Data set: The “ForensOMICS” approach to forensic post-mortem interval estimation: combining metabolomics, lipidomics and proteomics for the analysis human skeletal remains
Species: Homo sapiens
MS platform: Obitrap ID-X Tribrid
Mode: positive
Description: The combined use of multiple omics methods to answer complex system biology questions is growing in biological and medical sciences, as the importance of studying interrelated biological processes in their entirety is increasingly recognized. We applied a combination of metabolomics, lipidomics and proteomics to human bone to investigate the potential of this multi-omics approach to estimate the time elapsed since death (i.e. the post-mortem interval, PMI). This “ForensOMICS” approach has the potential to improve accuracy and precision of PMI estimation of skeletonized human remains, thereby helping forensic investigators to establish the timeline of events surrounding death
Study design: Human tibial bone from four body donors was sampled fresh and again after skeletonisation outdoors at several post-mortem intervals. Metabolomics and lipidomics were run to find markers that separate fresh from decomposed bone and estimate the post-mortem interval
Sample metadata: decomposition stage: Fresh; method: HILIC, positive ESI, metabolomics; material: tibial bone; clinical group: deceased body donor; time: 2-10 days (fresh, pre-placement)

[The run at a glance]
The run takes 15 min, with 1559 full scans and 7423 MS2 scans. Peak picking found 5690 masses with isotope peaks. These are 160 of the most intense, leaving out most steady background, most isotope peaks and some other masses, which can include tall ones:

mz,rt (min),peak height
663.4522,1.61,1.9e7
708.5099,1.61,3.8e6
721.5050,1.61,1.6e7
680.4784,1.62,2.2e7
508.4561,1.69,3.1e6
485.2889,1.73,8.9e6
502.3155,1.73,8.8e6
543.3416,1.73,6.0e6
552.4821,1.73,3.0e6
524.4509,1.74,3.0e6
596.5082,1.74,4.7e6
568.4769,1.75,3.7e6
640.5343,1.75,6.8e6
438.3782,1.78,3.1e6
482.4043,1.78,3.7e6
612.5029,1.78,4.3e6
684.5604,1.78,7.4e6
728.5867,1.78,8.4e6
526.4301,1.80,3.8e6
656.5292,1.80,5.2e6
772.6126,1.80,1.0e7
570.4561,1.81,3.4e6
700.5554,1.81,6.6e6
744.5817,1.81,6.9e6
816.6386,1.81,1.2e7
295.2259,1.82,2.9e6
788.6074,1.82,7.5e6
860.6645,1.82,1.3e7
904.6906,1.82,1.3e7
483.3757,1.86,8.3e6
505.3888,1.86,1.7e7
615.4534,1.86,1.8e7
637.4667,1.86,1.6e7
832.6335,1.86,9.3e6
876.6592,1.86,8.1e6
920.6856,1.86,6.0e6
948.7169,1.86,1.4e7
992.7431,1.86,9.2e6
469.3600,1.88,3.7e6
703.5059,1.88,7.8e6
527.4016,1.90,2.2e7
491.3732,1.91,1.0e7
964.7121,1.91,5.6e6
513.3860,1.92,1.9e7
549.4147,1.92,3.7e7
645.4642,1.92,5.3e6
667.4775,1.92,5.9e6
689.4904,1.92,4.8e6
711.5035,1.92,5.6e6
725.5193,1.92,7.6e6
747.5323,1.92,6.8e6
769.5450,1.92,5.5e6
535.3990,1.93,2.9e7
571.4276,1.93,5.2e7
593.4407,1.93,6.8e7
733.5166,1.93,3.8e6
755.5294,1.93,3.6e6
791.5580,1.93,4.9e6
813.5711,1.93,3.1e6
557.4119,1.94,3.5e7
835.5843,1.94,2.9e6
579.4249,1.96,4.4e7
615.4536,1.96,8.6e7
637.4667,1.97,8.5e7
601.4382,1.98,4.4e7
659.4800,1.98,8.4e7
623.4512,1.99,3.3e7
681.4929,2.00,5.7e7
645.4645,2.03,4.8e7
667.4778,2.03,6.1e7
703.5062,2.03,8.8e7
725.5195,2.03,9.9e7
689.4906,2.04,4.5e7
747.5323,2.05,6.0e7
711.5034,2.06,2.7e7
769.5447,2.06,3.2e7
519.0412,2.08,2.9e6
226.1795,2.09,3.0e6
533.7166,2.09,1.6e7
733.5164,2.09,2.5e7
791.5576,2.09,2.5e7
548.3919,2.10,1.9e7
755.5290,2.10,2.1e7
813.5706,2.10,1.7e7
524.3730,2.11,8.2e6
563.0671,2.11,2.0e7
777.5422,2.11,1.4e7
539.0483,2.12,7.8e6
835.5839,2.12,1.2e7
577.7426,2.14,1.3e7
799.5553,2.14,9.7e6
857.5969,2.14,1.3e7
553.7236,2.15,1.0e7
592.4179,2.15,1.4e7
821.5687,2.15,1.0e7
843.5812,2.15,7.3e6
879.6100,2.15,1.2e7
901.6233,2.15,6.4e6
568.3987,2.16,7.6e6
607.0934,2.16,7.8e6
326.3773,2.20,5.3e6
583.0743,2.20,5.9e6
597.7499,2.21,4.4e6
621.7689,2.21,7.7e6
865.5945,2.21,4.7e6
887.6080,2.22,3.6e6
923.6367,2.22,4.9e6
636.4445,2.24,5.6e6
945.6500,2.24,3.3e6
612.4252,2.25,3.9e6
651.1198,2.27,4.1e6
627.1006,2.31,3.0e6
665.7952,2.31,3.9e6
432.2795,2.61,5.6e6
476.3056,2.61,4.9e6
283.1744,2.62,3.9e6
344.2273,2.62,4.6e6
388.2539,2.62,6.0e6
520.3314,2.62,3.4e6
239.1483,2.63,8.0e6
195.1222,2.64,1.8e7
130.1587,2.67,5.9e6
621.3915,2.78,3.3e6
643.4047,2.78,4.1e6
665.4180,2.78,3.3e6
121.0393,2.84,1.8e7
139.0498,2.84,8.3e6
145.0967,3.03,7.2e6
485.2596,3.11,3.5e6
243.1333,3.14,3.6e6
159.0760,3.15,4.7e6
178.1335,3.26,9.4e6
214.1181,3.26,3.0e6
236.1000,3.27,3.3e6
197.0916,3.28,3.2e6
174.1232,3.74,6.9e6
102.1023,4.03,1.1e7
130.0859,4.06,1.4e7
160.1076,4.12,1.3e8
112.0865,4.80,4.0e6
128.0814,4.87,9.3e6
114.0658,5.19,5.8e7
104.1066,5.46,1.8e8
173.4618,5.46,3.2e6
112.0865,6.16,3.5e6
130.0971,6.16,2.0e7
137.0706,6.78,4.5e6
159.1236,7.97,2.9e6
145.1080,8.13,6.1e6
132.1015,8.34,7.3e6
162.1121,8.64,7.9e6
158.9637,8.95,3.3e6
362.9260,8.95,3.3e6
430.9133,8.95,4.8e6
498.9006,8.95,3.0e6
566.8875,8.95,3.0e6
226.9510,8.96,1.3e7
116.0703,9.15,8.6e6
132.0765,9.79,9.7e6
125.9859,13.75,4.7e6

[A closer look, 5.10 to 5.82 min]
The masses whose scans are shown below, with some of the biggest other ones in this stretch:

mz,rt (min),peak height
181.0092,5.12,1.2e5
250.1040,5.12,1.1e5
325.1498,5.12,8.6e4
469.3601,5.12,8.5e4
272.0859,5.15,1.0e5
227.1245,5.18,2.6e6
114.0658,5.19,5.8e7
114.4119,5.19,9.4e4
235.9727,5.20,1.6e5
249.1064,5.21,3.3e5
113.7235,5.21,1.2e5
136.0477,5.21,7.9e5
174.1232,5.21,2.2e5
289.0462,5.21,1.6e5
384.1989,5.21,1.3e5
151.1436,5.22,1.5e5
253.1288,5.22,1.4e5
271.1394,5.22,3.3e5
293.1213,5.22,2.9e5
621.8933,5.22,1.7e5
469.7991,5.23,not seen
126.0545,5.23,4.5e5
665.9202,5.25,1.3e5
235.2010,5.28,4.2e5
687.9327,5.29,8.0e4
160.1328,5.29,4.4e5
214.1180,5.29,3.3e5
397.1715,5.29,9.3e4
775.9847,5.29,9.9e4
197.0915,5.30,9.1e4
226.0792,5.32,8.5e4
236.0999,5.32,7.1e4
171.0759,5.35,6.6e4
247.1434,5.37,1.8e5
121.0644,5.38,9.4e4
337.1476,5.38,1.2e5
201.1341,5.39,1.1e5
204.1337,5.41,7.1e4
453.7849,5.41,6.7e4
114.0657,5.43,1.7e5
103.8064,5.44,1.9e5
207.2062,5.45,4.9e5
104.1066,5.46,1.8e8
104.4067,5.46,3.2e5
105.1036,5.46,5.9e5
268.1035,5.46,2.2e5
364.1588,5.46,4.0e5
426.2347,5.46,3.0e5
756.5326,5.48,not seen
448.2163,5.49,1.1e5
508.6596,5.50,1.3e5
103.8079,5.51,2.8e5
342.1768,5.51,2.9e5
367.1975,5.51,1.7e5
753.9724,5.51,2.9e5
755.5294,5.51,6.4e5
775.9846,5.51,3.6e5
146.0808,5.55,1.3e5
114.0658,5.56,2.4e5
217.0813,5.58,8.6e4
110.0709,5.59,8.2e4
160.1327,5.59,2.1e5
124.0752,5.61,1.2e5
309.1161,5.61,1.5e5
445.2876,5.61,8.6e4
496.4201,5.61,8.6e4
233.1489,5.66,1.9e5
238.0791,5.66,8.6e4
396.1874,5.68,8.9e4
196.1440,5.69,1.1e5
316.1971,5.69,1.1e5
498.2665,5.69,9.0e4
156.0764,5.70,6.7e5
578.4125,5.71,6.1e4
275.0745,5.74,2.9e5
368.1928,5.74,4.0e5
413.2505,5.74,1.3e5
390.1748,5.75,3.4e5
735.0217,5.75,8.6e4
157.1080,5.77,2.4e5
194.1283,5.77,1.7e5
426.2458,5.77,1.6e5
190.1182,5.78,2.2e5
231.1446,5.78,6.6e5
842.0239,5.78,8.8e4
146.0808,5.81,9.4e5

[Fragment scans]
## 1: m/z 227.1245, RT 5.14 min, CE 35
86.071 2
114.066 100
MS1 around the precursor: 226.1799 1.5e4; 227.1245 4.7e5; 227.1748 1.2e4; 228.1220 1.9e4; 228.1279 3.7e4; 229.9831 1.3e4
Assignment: Composition C8H15N6O2+; not identified further. Estimated probability 0.99.
Peak formulas, by exact mass:
114.066: C4H8N3O+

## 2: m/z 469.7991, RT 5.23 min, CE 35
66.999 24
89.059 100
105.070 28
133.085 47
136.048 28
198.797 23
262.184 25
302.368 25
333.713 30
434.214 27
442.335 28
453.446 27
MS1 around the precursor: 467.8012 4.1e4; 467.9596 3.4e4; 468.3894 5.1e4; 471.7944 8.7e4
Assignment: No confident formula. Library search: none.

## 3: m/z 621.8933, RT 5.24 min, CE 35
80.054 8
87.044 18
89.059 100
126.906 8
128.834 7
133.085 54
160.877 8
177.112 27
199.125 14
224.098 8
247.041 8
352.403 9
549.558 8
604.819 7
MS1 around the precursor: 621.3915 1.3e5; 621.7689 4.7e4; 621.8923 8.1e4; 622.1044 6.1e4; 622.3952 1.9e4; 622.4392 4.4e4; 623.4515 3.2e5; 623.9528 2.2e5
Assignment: No confident formula. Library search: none. The spectrum may be mixed.

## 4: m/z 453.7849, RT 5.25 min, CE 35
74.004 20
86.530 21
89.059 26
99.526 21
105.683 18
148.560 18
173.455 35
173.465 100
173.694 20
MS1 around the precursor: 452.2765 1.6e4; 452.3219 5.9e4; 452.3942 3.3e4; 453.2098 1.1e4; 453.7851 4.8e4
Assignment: Reads as inorganic or metal-containing ion. A better scan would help confirm this. Estimated probability 0.78.

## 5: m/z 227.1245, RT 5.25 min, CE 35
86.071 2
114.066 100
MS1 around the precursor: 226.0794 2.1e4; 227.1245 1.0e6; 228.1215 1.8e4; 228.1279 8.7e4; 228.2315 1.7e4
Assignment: Composition C8H15N6O2+; not identified further. Estimated probability 0.99.
Peak formulas, by exact mass:
114.066: C4H8N3O+

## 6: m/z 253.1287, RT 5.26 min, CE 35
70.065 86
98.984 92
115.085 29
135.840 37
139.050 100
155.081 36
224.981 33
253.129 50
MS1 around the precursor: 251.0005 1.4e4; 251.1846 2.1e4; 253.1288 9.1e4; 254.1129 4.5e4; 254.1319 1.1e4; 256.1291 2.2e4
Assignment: Ion formula probably C11H17N4O3+. A better scan would help confirm this. Estimated probability 0.81.
Peak formulas, by exact mass:
253.129: C11H17N4O3+ precursor
155.081: C7H11N2O2+
139.050: C6H7N2O2+
70.065: C4H8N+

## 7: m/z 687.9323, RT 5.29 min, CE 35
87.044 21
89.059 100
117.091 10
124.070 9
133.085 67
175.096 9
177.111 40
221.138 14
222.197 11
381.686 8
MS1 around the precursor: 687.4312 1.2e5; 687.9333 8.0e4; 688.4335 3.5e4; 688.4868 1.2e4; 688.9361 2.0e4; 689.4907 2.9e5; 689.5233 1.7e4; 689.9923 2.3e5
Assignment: No confident formula. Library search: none. The spectrum may be mixed.

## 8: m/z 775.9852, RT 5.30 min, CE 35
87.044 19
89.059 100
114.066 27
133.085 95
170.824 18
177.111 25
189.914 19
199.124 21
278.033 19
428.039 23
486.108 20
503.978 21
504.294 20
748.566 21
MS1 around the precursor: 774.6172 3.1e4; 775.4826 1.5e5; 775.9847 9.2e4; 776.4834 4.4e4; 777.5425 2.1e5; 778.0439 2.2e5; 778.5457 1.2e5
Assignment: No confident formula. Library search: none. The spectrum may be mixed.

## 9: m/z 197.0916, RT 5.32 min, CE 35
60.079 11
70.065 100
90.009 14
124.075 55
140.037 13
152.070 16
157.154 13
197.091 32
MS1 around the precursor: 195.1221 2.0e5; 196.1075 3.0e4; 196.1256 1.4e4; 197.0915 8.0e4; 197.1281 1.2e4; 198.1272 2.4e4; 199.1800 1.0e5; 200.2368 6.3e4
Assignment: Ion C9H13N2O3+, likely [M+H]+ of C9H12N2O3; structure open. Estimated probability 0.85.
Peak formulas, by exact mass:
197.091: C9H13N2O3+ precursor
152.070: C8H10NO2+
124.075: C7H10NO+
70.065: C4H8N+

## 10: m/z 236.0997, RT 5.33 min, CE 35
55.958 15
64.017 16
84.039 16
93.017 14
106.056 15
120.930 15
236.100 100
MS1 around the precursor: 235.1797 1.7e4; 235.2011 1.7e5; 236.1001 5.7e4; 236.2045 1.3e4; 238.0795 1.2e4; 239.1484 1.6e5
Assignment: Composition C9H15N3NaO3+; not identified further. Another ion of the same compound would help confirm this.

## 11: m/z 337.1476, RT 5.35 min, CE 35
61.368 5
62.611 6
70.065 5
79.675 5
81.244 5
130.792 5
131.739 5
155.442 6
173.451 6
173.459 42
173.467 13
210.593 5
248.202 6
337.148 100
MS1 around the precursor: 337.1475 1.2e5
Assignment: Composition C13H22N4NaO5+; not identified further. Another ion of the same compound would help confirm this.

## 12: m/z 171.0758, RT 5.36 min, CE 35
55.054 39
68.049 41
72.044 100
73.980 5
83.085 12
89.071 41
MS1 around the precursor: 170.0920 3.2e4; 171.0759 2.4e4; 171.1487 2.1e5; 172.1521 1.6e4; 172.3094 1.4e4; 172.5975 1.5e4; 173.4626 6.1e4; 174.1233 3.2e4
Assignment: Ion C7H11N2O3+, likely [M+H]+ of C7H10N2O3; structure open. Estimated probability 0.70. The spectrum may be mixed.
Structure candidates for C7H10N2O3 [M+H]+, most likely first:
O=C(O)CNC(=O)C1CC=CN1 (in silico) (10%)
something else (90%)
Peak formulas, by exact mass:
89.071: C3H9N2O+
83.085: C6H11+
72.044: C3H6NO+
68.049: C4H6N+
55.054: C4H7+

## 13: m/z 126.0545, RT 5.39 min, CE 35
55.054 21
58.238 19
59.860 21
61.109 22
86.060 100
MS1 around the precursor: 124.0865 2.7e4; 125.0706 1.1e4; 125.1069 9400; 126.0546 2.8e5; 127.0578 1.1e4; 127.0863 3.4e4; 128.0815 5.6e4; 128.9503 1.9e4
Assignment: Ion formula probably C6H8NO2+. Estimated probability 0.89.
Peak formulas, by exact mass:
55.054: C4H7+

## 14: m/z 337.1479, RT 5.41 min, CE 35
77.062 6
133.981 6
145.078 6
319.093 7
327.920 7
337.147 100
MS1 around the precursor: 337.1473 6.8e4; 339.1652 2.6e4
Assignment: Composition C13H22N4NaO5+; not identified further. Another ion of the same compound would help confirm this.

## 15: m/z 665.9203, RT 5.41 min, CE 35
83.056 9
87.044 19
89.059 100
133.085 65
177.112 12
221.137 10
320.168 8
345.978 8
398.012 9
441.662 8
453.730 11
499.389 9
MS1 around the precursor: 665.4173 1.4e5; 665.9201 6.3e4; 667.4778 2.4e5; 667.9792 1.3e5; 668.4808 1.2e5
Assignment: No confident formula. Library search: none. The spectrum may be mixed.

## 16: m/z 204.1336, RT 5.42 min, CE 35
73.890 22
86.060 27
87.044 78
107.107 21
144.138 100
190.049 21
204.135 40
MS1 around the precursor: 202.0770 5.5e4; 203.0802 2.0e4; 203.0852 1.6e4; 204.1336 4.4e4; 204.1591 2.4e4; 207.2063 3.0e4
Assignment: Composition C8H18N3O3+; not identified further. A better scan would help confirm this.

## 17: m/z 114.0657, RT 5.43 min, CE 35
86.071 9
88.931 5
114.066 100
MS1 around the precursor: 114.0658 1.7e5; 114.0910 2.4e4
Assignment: Ion C4H8N3O+, likely [M+H]+ of C4H7N3O; structure open. A better scan would help confirm this. Estimated probability 0.78.
Structure candidates for C4H7N3O [M+H]+, most likely first:
Creatinine, CN1CC(=O)NC1=N (31%)
something else (69%)
Peak formulas, by exact mass:
114.066: C4H8N3O+ precursor
86.071: C3H8N3+

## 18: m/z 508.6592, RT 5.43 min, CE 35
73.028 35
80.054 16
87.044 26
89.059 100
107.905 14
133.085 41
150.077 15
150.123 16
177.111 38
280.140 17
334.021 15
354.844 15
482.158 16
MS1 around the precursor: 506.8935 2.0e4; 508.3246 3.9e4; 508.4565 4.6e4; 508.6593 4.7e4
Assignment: No confident formula. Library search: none. The spectrum may be mixed.

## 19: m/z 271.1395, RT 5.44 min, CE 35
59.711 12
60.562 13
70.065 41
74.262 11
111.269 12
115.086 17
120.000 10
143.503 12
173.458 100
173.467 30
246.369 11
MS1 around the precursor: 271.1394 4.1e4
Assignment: Ion formula probably C11H19N4O4+. Some main peaks are unassigned, so the spectrum may be mixed.

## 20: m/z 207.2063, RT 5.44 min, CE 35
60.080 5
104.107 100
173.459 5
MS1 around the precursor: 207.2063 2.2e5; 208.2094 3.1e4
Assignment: Ion formula probably C10H27N2O2+. Estimated probability 0.66.
Peak formulas, by exact mass:
104.107: C5H14NO+
60.080: C3H10N+

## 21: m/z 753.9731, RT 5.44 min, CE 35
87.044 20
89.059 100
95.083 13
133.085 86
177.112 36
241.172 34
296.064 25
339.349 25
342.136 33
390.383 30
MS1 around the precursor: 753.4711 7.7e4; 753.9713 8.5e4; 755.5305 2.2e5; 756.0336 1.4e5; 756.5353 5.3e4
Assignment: No confident formula. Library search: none.

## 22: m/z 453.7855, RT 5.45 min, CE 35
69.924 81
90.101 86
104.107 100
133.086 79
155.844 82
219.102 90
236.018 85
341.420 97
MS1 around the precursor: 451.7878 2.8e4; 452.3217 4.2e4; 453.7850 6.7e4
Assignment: Reads as inorganic or metal-containing ion. A better scan would help confirm this. Estimated probability 0.76.

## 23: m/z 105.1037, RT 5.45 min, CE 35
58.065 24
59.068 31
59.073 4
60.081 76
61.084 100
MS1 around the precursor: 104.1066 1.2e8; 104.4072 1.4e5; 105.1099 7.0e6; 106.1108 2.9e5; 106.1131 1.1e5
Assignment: No confident formula. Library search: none. The spectrum may be mixed.

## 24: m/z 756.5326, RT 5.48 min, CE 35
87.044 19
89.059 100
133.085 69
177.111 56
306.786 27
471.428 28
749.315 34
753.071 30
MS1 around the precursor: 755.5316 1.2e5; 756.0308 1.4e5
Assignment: No confident formula. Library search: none.

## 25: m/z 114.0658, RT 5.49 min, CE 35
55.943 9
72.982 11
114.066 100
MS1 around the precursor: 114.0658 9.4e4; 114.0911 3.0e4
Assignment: Composition C4H8N3O+; not identified further. A better scan would help confirm this.

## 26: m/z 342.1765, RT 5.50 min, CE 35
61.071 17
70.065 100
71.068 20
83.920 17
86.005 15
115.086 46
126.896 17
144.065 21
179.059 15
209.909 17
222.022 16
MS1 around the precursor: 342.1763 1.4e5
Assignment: Ion formula probably C14H24N5O5+. Estimated probability 0.51.
Structure candidates for C14H23N5O5 [M+H]+, most likely first:
CC(NC(=O)CNC=O)C(=O)NC(C)C(=O)N1CCCC1C(N)=O (in silico) (14%)
something else (86%)
Peak formulas, by exact mass:
179.059: C12H7N2+
144.065: C6H10NO3+
115.086: C5H11N2O+
70.065: C4H8N+

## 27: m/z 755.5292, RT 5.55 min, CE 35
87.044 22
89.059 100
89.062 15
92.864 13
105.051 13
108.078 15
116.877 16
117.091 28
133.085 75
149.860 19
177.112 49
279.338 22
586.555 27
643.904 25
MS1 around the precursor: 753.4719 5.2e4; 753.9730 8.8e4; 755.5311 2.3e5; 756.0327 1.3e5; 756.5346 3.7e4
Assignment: No confident formula. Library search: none.

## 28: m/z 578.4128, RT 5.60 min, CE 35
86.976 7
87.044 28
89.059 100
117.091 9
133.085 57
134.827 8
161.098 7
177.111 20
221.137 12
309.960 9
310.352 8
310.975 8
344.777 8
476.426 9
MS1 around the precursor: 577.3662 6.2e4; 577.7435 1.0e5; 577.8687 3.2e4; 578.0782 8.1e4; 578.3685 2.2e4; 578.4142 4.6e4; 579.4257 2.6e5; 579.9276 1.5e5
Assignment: No confident formula. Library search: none. The spectrum may be mixed.

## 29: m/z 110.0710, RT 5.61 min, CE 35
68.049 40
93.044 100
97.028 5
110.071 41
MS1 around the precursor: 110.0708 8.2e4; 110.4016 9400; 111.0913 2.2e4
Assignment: Ion C5H8N3+, likely [M+H]+ of C5H7N3; structure open. Estimated probability 0.89.
Structure candidates for C5H7N3 [M+H]+, most likely first:
2-amino-4-methylpyrimidine, Cc1ccnc(N)n1 (19%)
3,4-diaminopyridine, N=c1cc[nH]cc1N (4%)
something else (77%)
Peak formulas, by exact mass:
110.071: C5H8N3+ precursor
93.044: C5H5N2+
68.049: C4H6N+

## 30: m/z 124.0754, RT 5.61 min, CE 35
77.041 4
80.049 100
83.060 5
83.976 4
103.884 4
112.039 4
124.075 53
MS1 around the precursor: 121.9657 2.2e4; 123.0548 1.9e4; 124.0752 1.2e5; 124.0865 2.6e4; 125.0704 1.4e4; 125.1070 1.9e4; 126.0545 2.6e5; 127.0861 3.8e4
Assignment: Ion C7H10NO+, likely [M+H]+ of C7H9NO; structure open. Estimated probability 0.71.
Peak formulas, by exact mass:
124.075: C7H10NO+ precursor
80.049: C5H6N+

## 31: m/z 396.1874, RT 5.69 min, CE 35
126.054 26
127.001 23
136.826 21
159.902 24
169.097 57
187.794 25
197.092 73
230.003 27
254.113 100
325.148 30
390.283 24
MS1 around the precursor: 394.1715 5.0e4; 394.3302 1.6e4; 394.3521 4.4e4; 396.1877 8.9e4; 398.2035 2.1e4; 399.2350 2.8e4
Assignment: No confident formula. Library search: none.

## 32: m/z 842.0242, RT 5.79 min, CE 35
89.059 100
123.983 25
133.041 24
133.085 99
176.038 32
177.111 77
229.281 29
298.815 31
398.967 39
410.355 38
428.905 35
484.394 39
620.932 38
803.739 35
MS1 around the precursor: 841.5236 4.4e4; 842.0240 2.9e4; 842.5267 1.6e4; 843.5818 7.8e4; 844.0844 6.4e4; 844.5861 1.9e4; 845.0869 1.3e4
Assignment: No confident formula. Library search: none. The spectrum may be mixed.

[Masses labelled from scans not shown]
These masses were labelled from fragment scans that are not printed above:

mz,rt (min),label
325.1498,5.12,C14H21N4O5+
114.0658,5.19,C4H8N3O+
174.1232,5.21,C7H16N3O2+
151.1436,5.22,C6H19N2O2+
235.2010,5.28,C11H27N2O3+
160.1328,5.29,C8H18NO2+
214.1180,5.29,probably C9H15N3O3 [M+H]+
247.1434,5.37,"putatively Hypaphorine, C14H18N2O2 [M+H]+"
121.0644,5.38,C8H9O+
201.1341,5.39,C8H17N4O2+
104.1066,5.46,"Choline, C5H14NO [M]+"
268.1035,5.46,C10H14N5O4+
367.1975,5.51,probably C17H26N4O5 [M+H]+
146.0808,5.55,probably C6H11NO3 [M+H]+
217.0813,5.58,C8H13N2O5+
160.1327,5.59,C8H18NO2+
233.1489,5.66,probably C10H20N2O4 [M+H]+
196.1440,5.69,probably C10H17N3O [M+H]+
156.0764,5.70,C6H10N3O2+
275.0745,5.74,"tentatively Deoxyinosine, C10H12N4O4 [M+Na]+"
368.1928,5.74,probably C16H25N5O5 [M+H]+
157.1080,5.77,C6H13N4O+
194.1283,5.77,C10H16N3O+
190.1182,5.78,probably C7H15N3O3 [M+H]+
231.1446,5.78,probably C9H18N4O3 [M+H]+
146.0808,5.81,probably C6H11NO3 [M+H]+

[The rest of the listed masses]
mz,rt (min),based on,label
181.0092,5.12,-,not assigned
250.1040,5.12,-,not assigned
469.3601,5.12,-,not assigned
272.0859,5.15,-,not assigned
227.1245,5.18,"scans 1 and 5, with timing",probably [2M+H]+ of the molecule that gives 114.0658 (C4H7N3O)
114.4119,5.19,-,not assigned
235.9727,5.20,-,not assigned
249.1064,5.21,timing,probably [2M+Na]+ of the molecule that gives 114.0658 (C4H7N3O)
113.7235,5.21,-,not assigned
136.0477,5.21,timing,probably [M+Na]+ of the molecule that gives 114.0658 (C4H7N3O)
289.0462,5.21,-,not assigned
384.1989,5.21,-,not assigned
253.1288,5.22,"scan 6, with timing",probably [M+H-H2O]+ of the molecule that gives 271.1394 (tentatively C11H18N4O4)
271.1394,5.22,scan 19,"tentatively C11H19N4O4+ (the spectrum may be mixed), which with 293.1213 and 253.1288 fits [M+H]+ of C11H18N4O4"
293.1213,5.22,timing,probably [M+Na]+ of the molecule that gives 271.1394 (tentatively C11H18N4O4)
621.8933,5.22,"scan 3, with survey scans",probably an isotope peak of 621.3915
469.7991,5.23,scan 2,not assigned
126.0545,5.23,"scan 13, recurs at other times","tentatively C6H8NO2+ (perhaps background, or a peak's tail)"
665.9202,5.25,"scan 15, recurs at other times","not assigned (perhaps background, or a peak's tail)"
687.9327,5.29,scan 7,not assigned
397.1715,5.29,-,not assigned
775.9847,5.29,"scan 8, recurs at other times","not assigned (perhaps background, or a peak's tail)"
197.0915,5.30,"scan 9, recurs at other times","probably C9H12N2O3 [M+H]+ (perhaps background, or a peak's tail)"
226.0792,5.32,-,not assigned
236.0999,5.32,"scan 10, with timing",probably [M+Na]+ of the molecule that gives 214.1180 (C9H15N3O3)
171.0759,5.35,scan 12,probably C7H10N2O3 [M+H]+ (the spectrum may be mixed)
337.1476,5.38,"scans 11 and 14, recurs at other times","probably C13H22N4NaO5+ (perhaps background, or a peak's tail)"
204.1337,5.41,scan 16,probably C8H18N3O3+
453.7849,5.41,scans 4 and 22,probably an inorganic or metal-containing ion
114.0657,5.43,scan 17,probably C4H7N3O [M+H]+
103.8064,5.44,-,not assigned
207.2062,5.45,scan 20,tentatively C10H27N2O2+
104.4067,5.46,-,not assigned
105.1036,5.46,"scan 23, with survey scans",probably an isotope peak of 104.1066
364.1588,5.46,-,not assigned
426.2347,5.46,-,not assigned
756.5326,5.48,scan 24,not assigned
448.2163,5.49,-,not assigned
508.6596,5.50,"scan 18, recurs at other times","not assigned (perhaps background, or a peak's tail)"
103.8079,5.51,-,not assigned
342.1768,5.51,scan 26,tentatively C14H24N5O5+
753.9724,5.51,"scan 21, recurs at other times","not assigned (perhaps background, or a peak's tail)"
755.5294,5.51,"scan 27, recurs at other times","not assigned (perhaps background, or a peak's tail)"
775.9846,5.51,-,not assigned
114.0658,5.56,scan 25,probably C4H8N3O+
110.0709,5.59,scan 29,probably C5H7N3 [M+H]+
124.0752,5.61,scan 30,probably C7H9NO [M+H]+
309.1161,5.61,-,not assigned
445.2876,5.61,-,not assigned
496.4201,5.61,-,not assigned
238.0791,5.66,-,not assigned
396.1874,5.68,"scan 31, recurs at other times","not assigned (perhaps background, or a peak's tail)"
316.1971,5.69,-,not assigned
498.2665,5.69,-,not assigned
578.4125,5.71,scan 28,not assigned
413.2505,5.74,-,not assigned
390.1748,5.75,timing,probably [M+Na]+ of the molecule that gives 368.1928 (C16H25N5O5)
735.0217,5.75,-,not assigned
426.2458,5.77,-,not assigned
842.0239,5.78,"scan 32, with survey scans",probably an isotope peak of 841.5217

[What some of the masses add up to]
- At 5.19 min, 4 masses probably come from one molecule, C4H7N3O: 114.0658 [M+H]+, 136.0477 [M+Na]+, 227.1245 [2M+H]+ and 249.1064 [2M+Na]+.
- At 5.22 min, 3 masses probably come from one molecule, C11H18N4O4: 271.1394 [M+H]+, 293.1213 [M+Na]+ and 253.1288 [M+H-H2O]+.
- At 5.29 min, 2 masses probably come from one molecule, C9H15N3O3: 214.1180 [M+H]+ and 236.0999 [M+Na]+.
- At 5.74 min, 2 masses probably come from one molecule, C16H25N5O5: 368.1928 [M+H]+ and 390.1748 [M+Na]+.